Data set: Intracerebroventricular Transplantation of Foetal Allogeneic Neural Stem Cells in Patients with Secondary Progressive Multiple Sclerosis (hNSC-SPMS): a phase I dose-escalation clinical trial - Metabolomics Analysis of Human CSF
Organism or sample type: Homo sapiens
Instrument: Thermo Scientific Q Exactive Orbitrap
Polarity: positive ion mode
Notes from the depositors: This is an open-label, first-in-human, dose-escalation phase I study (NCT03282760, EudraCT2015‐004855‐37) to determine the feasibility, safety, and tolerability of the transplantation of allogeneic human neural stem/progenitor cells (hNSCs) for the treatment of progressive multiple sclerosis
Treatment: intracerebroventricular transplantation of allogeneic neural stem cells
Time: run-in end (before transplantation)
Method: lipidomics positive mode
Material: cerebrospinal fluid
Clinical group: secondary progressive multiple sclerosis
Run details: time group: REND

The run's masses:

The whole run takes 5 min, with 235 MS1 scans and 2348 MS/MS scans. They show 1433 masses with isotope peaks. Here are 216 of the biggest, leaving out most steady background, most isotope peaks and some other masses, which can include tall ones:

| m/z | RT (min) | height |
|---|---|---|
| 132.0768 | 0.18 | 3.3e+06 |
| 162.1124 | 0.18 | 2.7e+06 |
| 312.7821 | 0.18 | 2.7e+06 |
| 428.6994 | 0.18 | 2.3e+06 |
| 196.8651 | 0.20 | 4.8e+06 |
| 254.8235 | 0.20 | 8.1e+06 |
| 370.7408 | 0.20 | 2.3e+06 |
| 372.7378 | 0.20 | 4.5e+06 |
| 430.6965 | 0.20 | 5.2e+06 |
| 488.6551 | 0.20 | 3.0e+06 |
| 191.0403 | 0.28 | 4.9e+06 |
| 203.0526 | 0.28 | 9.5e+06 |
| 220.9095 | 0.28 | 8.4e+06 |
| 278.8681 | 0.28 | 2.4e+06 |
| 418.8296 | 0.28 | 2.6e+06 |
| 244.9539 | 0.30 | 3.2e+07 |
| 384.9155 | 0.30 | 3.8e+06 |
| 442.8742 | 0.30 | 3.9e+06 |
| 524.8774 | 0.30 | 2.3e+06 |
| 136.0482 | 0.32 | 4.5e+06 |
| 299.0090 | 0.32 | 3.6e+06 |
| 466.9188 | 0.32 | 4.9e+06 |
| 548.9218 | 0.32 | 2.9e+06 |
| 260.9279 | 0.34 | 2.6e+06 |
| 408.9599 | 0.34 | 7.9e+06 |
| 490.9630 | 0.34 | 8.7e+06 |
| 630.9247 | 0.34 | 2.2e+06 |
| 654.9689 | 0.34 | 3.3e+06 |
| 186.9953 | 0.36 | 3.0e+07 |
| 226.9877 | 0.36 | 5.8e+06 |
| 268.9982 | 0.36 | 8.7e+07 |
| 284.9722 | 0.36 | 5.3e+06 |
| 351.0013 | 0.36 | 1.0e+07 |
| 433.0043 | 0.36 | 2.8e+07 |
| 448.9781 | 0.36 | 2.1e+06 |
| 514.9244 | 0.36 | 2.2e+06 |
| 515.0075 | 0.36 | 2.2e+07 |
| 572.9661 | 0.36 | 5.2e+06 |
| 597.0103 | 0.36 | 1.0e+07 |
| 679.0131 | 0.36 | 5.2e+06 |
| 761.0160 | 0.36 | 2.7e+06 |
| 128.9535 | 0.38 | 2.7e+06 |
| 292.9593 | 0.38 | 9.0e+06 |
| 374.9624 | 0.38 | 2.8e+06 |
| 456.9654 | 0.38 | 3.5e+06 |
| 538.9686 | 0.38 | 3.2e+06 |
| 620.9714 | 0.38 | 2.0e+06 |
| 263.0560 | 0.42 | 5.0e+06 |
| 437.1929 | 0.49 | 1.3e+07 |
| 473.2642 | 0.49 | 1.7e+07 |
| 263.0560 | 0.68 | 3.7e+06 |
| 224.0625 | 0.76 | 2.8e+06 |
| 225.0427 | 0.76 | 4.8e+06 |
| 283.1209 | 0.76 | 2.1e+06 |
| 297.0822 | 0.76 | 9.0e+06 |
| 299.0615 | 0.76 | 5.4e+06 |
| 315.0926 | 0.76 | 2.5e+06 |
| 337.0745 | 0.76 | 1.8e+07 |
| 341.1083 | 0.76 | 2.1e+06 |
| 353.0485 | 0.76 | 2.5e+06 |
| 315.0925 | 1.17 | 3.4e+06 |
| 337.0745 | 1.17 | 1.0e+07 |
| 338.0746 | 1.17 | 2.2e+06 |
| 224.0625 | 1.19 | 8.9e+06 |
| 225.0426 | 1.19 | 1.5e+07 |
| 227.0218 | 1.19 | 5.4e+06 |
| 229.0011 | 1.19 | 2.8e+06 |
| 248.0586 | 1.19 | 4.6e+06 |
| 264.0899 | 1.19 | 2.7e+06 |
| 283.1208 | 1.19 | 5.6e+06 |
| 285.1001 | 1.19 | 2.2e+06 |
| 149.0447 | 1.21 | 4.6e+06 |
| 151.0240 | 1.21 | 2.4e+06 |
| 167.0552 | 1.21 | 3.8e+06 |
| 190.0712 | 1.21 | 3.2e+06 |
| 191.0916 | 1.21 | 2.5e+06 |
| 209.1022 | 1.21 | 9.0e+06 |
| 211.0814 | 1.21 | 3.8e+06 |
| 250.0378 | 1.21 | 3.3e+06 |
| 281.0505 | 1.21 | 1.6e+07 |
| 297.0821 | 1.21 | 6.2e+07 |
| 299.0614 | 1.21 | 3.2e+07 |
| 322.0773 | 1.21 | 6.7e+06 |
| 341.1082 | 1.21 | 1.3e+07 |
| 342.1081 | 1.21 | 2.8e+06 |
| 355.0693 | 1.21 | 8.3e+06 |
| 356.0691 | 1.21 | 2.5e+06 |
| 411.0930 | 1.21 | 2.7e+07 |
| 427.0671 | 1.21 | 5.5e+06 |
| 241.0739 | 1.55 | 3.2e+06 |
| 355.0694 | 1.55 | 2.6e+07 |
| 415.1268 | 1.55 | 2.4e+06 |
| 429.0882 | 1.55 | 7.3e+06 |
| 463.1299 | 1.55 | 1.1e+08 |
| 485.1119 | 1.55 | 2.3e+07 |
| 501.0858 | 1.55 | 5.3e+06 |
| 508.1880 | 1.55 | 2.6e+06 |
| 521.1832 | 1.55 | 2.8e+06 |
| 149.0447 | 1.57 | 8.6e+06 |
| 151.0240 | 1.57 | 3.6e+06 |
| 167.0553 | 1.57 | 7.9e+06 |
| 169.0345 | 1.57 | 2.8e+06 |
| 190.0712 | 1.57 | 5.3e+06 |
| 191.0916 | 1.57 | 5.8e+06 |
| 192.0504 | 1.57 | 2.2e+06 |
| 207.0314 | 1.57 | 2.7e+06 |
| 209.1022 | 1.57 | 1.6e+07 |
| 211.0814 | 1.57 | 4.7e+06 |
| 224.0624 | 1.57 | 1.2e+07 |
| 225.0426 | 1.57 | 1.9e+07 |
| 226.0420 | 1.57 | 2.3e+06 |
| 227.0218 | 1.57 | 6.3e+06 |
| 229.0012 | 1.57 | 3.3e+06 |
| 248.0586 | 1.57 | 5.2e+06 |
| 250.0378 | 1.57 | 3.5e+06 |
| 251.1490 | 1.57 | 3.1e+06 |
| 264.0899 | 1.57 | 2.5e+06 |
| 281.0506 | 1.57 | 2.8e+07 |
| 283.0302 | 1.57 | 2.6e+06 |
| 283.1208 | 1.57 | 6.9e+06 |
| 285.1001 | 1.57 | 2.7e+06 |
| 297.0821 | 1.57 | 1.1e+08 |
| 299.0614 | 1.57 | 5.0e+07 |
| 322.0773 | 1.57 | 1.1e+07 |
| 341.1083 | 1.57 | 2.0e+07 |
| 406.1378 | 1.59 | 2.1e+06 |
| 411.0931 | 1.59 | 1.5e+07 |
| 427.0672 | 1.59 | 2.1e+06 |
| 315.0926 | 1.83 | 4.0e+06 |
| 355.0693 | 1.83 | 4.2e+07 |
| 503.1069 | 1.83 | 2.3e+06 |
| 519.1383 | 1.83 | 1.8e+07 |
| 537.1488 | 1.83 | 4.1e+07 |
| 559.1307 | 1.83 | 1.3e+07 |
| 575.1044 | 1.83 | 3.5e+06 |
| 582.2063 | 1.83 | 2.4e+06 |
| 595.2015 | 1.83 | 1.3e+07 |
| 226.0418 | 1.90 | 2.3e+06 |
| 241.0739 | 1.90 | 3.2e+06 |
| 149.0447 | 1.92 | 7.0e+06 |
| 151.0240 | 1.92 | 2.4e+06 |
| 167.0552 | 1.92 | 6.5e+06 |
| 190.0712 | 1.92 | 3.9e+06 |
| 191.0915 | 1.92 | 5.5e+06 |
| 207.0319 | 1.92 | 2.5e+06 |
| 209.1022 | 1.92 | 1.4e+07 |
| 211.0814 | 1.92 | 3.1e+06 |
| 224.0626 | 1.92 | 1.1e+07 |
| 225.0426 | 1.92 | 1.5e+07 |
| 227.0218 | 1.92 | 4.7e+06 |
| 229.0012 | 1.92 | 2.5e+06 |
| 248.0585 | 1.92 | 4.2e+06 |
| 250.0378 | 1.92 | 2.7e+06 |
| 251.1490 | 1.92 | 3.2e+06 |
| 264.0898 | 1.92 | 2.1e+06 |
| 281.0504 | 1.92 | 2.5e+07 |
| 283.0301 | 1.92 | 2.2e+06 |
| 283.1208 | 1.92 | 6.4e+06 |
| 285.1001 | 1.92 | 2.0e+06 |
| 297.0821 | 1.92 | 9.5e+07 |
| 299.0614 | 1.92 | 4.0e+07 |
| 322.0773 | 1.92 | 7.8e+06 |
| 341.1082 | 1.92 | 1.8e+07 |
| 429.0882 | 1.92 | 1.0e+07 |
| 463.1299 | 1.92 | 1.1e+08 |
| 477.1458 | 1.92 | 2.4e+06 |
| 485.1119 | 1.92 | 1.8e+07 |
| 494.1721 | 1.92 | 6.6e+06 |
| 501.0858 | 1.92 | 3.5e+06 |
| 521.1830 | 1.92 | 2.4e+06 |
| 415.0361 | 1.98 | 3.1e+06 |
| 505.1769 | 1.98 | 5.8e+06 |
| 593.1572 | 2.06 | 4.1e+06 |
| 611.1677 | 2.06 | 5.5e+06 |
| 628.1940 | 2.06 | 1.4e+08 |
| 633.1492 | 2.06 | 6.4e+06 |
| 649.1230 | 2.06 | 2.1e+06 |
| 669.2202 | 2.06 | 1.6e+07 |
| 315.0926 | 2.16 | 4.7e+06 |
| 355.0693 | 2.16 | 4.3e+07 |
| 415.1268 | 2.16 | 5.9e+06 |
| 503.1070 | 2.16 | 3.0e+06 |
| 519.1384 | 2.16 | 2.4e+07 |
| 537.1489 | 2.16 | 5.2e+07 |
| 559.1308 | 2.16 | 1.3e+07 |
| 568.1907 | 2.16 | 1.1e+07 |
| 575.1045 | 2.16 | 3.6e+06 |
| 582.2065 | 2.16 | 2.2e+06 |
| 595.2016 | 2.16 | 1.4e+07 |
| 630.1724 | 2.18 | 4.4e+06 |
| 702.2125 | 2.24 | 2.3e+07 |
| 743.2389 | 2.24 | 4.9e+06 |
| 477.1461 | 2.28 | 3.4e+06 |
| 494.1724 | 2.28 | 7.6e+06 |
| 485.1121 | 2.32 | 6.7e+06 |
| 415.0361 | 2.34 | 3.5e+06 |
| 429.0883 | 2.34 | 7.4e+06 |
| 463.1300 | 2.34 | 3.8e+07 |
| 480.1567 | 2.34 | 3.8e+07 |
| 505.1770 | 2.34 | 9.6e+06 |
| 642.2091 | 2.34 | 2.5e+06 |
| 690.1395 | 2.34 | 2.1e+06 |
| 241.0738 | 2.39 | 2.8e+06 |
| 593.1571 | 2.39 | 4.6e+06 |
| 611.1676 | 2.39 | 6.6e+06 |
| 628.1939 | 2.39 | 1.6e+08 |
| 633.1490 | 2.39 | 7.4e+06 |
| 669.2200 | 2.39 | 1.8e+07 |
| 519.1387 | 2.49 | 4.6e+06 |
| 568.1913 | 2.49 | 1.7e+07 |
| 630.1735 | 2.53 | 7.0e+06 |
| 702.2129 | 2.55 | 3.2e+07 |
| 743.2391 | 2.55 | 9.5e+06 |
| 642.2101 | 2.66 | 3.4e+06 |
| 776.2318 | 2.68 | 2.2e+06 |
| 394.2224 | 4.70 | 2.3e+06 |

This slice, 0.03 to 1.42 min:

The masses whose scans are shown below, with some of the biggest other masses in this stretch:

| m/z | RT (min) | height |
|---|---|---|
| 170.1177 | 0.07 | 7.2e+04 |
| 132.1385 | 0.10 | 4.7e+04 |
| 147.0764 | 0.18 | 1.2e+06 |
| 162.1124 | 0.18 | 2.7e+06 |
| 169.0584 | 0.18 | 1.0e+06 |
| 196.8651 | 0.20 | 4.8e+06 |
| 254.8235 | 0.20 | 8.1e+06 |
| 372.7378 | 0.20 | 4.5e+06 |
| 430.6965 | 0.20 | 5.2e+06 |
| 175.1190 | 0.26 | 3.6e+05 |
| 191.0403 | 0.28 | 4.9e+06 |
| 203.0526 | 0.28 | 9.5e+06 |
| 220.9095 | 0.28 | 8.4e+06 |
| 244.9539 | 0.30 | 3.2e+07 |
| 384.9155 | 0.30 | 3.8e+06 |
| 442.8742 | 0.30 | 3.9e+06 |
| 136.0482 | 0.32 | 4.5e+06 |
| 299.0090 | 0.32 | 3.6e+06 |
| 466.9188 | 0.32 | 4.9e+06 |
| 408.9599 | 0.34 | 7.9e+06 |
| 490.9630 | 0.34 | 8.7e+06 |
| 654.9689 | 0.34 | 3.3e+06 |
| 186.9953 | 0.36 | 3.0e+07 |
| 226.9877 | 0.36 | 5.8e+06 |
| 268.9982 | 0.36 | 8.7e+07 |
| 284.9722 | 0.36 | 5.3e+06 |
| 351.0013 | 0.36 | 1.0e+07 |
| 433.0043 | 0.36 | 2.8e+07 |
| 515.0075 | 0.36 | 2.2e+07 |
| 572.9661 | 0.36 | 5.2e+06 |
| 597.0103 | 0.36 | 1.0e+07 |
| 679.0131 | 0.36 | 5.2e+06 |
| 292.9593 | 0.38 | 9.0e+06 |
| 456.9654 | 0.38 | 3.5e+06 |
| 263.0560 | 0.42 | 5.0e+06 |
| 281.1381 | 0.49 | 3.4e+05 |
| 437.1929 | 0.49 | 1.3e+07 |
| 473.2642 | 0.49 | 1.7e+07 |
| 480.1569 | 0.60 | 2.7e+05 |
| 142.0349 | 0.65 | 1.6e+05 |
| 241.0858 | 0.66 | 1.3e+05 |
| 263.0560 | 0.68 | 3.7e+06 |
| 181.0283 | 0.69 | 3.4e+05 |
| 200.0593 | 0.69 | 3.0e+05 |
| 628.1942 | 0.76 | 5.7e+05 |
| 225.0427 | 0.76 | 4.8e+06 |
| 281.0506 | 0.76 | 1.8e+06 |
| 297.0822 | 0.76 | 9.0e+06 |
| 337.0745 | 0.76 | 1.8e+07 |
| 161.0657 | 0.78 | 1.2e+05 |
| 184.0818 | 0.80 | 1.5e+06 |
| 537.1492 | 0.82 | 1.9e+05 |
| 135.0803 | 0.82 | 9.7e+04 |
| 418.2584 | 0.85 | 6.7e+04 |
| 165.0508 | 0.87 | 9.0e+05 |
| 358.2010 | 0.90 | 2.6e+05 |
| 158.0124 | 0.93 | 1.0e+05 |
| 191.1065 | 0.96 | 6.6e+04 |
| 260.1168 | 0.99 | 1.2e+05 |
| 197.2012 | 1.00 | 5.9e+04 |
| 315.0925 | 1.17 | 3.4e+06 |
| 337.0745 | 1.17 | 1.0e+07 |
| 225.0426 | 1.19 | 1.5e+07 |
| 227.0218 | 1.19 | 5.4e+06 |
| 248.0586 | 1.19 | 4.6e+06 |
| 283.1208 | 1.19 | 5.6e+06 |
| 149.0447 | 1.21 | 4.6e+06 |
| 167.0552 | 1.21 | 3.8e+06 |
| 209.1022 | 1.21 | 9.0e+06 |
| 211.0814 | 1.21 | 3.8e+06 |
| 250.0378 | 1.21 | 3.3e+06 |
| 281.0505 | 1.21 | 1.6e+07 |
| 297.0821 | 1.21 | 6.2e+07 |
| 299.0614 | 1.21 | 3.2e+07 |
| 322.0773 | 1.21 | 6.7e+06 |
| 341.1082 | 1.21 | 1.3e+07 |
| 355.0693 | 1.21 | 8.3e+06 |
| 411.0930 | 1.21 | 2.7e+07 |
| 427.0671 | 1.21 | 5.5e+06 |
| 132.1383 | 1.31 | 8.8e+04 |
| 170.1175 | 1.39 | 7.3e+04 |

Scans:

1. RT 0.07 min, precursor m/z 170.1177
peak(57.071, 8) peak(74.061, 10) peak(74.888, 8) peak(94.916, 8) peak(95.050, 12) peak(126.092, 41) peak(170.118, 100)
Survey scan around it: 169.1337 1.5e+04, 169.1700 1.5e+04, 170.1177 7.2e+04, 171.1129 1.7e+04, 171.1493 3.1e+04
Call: Composition C9H16NO2+; not identified further. Confidence 0.92.

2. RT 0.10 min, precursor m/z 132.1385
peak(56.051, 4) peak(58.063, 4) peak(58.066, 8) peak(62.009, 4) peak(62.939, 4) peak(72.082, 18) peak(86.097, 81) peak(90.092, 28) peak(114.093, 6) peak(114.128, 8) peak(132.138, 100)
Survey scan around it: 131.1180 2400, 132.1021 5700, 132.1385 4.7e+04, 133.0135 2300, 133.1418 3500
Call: Fragments: 90.092 C4H12NO+, 86.097 C5H12N+, 72.082 C4H10N+. C7H18NO+; most likely C7H17NO as [M+H]+. No structure assigned. Confidence 0.78.
Chance of each structure for C7H17NO [M+H]+: N-methyl-N-propylpropan-1-amine oxide, CCC[N+](C)([O-])CCC (in silico): 0.13; other: 0.87

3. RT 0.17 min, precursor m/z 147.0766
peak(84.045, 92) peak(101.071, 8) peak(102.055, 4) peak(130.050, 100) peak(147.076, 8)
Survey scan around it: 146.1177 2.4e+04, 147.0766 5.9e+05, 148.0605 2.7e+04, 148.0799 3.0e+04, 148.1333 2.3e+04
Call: Peaks explained: 130.050 C5H8NO3+, 102.055 C4H8NO2+, 101.071 C4H9N2O+, 84.045 C4H6NO+. [M+H]+ of Glutamine (C5H10N2O3); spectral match. N=C(O)CCC(N)C(=O)O

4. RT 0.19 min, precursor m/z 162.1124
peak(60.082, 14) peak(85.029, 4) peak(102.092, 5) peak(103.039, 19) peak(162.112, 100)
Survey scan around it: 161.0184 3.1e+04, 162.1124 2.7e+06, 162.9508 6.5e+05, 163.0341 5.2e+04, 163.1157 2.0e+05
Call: Fragments: 103.039 C4H7O3+, 102.092 C5H12NO+, 85.029 C4H5O2+, 60.082 C3H10N+. Composition C7H16NO3+; not identified further. Confidence 1.00.

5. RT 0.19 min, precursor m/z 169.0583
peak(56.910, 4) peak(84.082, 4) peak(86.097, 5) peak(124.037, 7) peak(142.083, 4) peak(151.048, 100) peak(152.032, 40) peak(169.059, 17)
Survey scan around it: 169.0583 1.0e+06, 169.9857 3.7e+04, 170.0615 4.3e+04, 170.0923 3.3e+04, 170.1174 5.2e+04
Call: Elutes with scan 3, and the two masses fit one molecule, C5H10N2O3, as [M+H]+ there and [M+Na]+ here. [M+Na]+ of C5H10N2O3: Glutamine, NC(=O)CCC(N)C(=O)O. Confidence 0.93.
Chance of each structure for C5H10N2O3 [M+Na]+: Glutamine, NC(=O)CCC(N)C(=O)O: 0.93; other: 0.07

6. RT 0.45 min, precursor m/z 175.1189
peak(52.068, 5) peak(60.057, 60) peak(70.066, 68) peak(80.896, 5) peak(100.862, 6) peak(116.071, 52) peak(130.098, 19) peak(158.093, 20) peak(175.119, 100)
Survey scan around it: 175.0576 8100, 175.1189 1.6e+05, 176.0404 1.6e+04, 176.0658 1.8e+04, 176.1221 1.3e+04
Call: [M+H]+ of Arginine (C6H14N4O2); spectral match. N=C(N)NCCCC(N)C(=O)O

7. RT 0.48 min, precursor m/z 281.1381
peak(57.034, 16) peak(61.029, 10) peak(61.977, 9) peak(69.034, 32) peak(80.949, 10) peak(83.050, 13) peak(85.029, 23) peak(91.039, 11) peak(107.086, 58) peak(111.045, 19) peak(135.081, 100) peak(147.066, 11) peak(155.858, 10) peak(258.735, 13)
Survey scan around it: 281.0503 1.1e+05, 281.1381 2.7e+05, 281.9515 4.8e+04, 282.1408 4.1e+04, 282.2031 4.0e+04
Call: Composition C15H21O5+; not identified further. Confidence 1.00.
Chance of each structure for C15H22O6 [M+H-H2O]+: Cc1ccc(C2OC(CO)C(O)C(C(O)CO)O2)cc1C: 0.27; Cc1ccc(C2OCC(O)C(C(O)C(O)CO)O2)cc1C: 0.09; Cc1ccc(C2OCC(O)C(C(O)C(O)CO)O2)c(C)c1: 0.07; other: 0.57

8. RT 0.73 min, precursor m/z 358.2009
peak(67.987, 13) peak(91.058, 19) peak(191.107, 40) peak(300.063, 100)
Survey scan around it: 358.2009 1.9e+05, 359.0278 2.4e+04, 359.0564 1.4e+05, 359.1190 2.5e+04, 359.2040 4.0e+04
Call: Best ion formula, uncertain: C21H28NO4+. This scan alone may not settle the call. Some main peaks are unassigned, so the spectrum may be mixed.

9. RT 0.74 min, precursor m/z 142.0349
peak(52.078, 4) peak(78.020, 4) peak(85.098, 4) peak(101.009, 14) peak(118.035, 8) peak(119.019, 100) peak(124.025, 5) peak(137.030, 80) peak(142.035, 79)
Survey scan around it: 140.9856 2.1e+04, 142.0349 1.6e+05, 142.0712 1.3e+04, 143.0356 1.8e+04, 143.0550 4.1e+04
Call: Likely magnesium adduct ion: MgC4H8NO3+. Confidence 0.95.

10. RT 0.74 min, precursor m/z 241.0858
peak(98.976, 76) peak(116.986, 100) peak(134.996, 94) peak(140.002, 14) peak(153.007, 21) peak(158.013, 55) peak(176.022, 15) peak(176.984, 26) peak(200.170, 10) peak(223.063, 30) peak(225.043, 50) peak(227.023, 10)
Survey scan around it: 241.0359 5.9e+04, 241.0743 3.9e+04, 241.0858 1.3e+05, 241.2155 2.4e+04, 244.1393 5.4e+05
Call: Likely calcium adduct ion: CaC9H17N2O3+. Confidence 0.76. The spectrum may be mixed.

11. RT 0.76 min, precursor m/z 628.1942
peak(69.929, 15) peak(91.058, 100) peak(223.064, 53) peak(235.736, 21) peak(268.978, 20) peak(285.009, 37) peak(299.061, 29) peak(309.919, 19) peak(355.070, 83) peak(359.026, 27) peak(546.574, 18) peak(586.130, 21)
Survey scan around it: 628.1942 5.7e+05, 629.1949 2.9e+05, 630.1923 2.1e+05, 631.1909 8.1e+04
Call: Likely siloxane background ion. Confidence 0.95.

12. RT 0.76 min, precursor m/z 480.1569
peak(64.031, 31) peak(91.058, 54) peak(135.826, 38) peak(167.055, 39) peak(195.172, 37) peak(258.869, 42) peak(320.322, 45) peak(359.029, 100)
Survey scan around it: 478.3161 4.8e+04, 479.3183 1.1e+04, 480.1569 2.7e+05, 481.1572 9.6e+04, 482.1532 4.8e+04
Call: Likely siloxane background ion. This scan alone may not settle the call. Confidence 0.93.

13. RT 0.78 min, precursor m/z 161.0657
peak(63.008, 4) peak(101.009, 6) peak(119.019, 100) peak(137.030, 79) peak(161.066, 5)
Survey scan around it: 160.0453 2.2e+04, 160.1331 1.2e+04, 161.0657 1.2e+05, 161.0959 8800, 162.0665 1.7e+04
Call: Likely magnesium adduct ion: MgC5H13O4+. Confidence 0.81.

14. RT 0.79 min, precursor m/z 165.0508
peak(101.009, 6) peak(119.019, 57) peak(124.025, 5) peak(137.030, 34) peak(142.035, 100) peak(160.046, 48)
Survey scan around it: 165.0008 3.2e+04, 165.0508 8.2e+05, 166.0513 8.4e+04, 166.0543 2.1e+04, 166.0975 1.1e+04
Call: Likely magnesium adduct ion: MgC6H9N2O2+. Confidence 0.94.

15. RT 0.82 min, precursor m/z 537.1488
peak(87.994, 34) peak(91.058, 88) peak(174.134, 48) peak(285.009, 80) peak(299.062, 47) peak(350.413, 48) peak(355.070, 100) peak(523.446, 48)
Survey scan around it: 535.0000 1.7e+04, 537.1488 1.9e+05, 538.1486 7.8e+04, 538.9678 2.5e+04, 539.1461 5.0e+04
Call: Likely siloxane background ion. This scan alone may not settle the call. Confidence 0.93.

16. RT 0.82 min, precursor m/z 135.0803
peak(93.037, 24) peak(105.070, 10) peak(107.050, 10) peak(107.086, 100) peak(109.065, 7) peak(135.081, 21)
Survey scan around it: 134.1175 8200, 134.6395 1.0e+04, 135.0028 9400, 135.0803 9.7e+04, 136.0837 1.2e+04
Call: Peaks explained: 107.086 C8H11+, 107.050 C7H7O+. Composition C9H11O+; not identified further. Possibly formed in the source. Confidence 1.00.

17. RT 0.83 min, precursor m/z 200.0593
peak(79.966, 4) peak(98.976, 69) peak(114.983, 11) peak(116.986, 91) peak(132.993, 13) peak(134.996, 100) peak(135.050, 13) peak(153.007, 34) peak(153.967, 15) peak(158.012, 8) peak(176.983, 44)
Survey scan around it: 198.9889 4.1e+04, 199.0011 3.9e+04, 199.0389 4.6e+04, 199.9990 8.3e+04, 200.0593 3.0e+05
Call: Likely calcium adduct ion: CaC8H13N2Na+. Confidence 0.68.

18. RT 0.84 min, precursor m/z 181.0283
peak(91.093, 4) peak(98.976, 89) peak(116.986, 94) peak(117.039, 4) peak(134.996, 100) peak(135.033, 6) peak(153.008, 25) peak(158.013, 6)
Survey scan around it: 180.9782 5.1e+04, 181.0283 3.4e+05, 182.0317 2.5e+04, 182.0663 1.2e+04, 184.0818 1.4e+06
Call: Likely calcium adduct ion: CaC6H9N2O2+. Confidence 0.89.

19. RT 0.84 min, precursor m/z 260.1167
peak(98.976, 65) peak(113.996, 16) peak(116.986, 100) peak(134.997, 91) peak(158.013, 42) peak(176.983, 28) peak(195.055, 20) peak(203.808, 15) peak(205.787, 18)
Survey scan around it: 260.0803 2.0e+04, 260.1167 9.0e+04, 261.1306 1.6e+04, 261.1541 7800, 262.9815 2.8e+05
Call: Likely calcium adduct ion: CaC10H22NO4+. Confidence 0.93.

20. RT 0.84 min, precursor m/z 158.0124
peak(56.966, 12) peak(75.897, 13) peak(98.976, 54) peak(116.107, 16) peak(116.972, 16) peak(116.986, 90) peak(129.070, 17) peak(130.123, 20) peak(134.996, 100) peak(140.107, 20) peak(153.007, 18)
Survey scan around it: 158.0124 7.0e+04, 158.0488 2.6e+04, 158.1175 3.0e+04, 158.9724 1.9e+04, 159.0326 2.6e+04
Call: Likely inorganic or metal-containing ion. Confidence 0.80. The spectrum may be mixed.

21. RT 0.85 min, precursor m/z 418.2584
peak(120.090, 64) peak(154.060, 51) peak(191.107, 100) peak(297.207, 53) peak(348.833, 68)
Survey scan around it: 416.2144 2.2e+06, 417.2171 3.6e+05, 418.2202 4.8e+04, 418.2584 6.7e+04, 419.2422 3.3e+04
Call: Composition C24H36NO5+; not identified further. This scan alone may not settle the call. Some main peaks are unassigned, so the spectrum may be mixed.

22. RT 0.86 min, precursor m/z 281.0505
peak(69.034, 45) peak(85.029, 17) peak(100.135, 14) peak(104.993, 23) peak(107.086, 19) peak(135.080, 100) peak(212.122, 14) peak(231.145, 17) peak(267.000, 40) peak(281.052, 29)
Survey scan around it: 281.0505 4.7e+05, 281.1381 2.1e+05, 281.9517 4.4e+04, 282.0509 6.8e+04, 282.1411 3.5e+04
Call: Likely siloxane background ion. This scan alone may not settle the call. Confidence 0.93.

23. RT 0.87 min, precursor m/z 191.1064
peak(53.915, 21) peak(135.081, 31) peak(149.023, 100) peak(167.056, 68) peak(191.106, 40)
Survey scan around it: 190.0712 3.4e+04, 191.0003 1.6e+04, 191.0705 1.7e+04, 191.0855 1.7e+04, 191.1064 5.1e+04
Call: Composition C12H15O2+; not identified further. This ion alone may not settle the call. Some main peaks are unassigned, so the spectrum may be mixed. The spectrum may be mixed.

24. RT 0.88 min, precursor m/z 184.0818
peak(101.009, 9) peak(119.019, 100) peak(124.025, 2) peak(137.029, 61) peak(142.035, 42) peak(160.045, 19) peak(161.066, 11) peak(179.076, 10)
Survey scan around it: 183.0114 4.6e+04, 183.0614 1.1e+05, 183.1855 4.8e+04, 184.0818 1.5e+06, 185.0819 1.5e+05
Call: Likely magnesium adduct ion: MgC7H14NO3+. Confidence 0.67.

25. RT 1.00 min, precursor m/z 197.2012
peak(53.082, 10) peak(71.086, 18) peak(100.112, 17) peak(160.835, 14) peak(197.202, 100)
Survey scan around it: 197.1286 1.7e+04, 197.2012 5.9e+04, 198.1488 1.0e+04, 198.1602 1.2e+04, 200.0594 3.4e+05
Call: Fragment formulas: 100.112 C6H14N+, 71.086 C5H11+. Composition C12H25N2+; not identified further. Confidence 0.94.

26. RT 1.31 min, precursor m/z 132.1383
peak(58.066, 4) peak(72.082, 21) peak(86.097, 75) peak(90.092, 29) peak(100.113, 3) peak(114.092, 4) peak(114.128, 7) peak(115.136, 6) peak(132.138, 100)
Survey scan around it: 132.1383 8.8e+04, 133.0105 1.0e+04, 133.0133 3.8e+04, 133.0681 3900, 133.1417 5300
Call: C7H18NO+; most likely C7H17NO as [M+H]+. No structure assigned. Confidence 0.79.
Chance of each structure for C7H17NO [M+H]+: N-methyl-N-propylpropan-1-amine oxide, CCC[N+](C)([O-])CCC (in silico): 0.13; other: 0.87

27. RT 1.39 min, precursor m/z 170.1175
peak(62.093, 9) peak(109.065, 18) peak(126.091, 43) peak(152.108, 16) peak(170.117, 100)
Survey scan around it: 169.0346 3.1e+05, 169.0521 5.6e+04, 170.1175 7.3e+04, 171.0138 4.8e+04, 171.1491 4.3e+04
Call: Composition C9H16NO2+; not identified further. Confidence 0.99.

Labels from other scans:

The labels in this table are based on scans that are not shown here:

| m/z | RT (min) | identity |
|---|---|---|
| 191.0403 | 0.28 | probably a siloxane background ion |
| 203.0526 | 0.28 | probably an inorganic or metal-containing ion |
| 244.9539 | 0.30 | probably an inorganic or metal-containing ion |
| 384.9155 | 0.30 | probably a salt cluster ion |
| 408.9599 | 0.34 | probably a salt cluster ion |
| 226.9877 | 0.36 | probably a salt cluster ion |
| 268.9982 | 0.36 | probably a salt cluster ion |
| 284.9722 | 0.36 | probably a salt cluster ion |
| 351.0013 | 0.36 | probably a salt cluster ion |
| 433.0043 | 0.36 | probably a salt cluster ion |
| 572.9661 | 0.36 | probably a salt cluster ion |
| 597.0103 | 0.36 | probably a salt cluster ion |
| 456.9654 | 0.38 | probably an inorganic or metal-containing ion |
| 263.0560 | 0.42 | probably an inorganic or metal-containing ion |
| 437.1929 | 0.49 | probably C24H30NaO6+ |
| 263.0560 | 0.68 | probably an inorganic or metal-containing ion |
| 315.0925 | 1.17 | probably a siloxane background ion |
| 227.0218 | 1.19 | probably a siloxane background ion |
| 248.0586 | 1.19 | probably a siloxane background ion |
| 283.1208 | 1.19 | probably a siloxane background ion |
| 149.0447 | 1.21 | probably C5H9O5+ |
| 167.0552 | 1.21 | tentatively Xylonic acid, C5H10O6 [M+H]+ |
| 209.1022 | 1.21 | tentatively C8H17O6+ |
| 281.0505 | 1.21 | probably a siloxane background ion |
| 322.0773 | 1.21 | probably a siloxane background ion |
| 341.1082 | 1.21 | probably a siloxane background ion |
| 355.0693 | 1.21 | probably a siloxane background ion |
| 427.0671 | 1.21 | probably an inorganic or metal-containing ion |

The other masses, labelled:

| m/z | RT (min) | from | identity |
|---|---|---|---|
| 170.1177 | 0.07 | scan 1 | C9H16NO2+ |
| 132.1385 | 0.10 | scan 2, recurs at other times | probably C7H17NO [M+H]+ (perhaps background, or a peak's tail) |
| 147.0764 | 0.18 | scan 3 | putatively Glutamine, C5H10N2O3 [M+H]+ |
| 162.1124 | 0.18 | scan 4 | C7H16NO3+ |
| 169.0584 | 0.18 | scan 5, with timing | probably [M+Na]+ of the molecule that gives 147.0764 (putatively Glutamine) |
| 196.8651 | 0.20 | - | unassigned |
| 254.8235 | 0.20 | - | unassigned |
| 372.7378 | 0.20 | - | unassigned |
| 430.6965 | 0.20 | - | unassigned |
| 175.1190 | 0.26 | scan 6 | putatively Arginine, C6H14N4O2 [M+H]+ |
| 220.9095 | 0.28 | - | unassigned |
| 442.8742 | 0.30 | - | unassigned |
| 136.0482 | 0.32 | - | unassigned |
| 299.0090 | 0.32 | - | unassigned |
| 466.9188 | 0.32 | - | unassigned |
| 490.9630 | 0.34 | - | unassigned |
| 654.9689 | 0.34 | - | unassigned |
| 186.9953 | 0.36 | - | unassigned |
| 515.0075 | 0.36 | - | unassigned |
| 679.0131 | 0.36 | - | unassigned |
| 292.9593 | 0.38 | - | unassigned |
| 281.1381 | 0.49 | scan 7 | C15H21O5+ |
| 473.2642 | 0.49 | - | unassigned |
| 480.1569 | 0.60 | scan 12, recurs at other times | probably a siloxane background ion (perhaps background, or a peak's tail) |
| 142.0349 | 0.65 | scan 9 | probably a magnesium adduct ion |
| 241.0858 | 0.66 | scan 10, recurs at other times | probably a calcium adduct ion (perhaps background, or a peak's tail) |
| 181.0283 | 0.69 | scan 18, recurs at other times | probably a calcium adduct ion (perhaps background, or a peak's tail) |
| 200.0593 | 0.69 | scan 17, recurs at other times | probably a calcium adduct ion (perhaps background, or a peak's tail) |
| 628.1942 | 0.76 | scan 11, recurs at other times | probably a siloxane background ion (perhaps background, or a peak's tail) |
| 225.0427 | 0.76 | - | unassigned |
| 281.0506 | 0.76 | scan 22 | probably a siloxane background ion |
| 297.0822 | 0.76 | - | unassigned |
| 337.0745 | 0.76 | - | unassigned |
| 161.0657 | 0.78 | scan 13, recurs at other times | probably a magnesium adduct ion (perhaps background, or a peak's tail) |
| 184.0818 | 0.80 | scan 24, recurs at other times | probably a magnesium adduct ion (perhaps background, or a peak's tail) |
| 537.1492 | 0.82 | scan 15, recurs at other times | probably a siloxane background ion (perhaps background, or a peak's tail) |
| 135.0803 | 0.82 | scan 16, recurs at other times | C9H11O+ (perhaps background, or a peak's tail) |
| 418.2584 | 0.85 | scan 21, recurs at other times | probably C24H36NO5+ (the spectrum may be mixed) (perhaps background, or a peak's tail) |
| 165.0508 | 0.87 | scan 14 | probably a magnesium adduct ion |
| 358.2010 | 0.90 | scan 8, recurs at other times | tentatively C21H28NO4+ (the spectrum may be mixed) (perhaps background, or a peak's tail) |
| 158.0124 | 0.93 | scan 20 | probably an inorganic or metal-containing ion |
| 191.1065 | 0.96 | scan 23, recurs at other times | probably C12H15O2+ (the spectrum may be mixed) (perhaps background, or a peak's tail) |
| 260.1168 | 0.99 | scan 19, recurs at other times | probably a calcium adduct ion (perhaps background, or a peak's tail) |
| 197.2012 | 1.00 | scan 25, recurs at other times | C12H25N2+ (perhaps background, or a peak's tail) |
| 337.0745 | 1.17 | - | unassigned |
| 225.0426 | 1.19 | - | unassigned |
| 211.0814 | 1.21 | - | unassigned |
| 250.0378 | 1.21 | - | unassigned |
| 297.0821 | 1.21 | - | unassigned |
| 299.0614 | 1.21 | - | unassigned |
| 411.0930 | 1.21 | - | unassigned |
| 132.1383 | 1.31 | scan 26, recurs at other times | probably C7H17NO [M+H]+ (perhaps background, or a peak's tail) |
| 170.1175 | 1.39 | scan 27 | C9H16NO2+ |

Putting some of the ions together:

- At 0.18 min, 2 masses probably come from one molecule, putatively Glutamine (C5H10N2O3): 147.0764 [M+H]+ and 169.0584 [M+Na]+.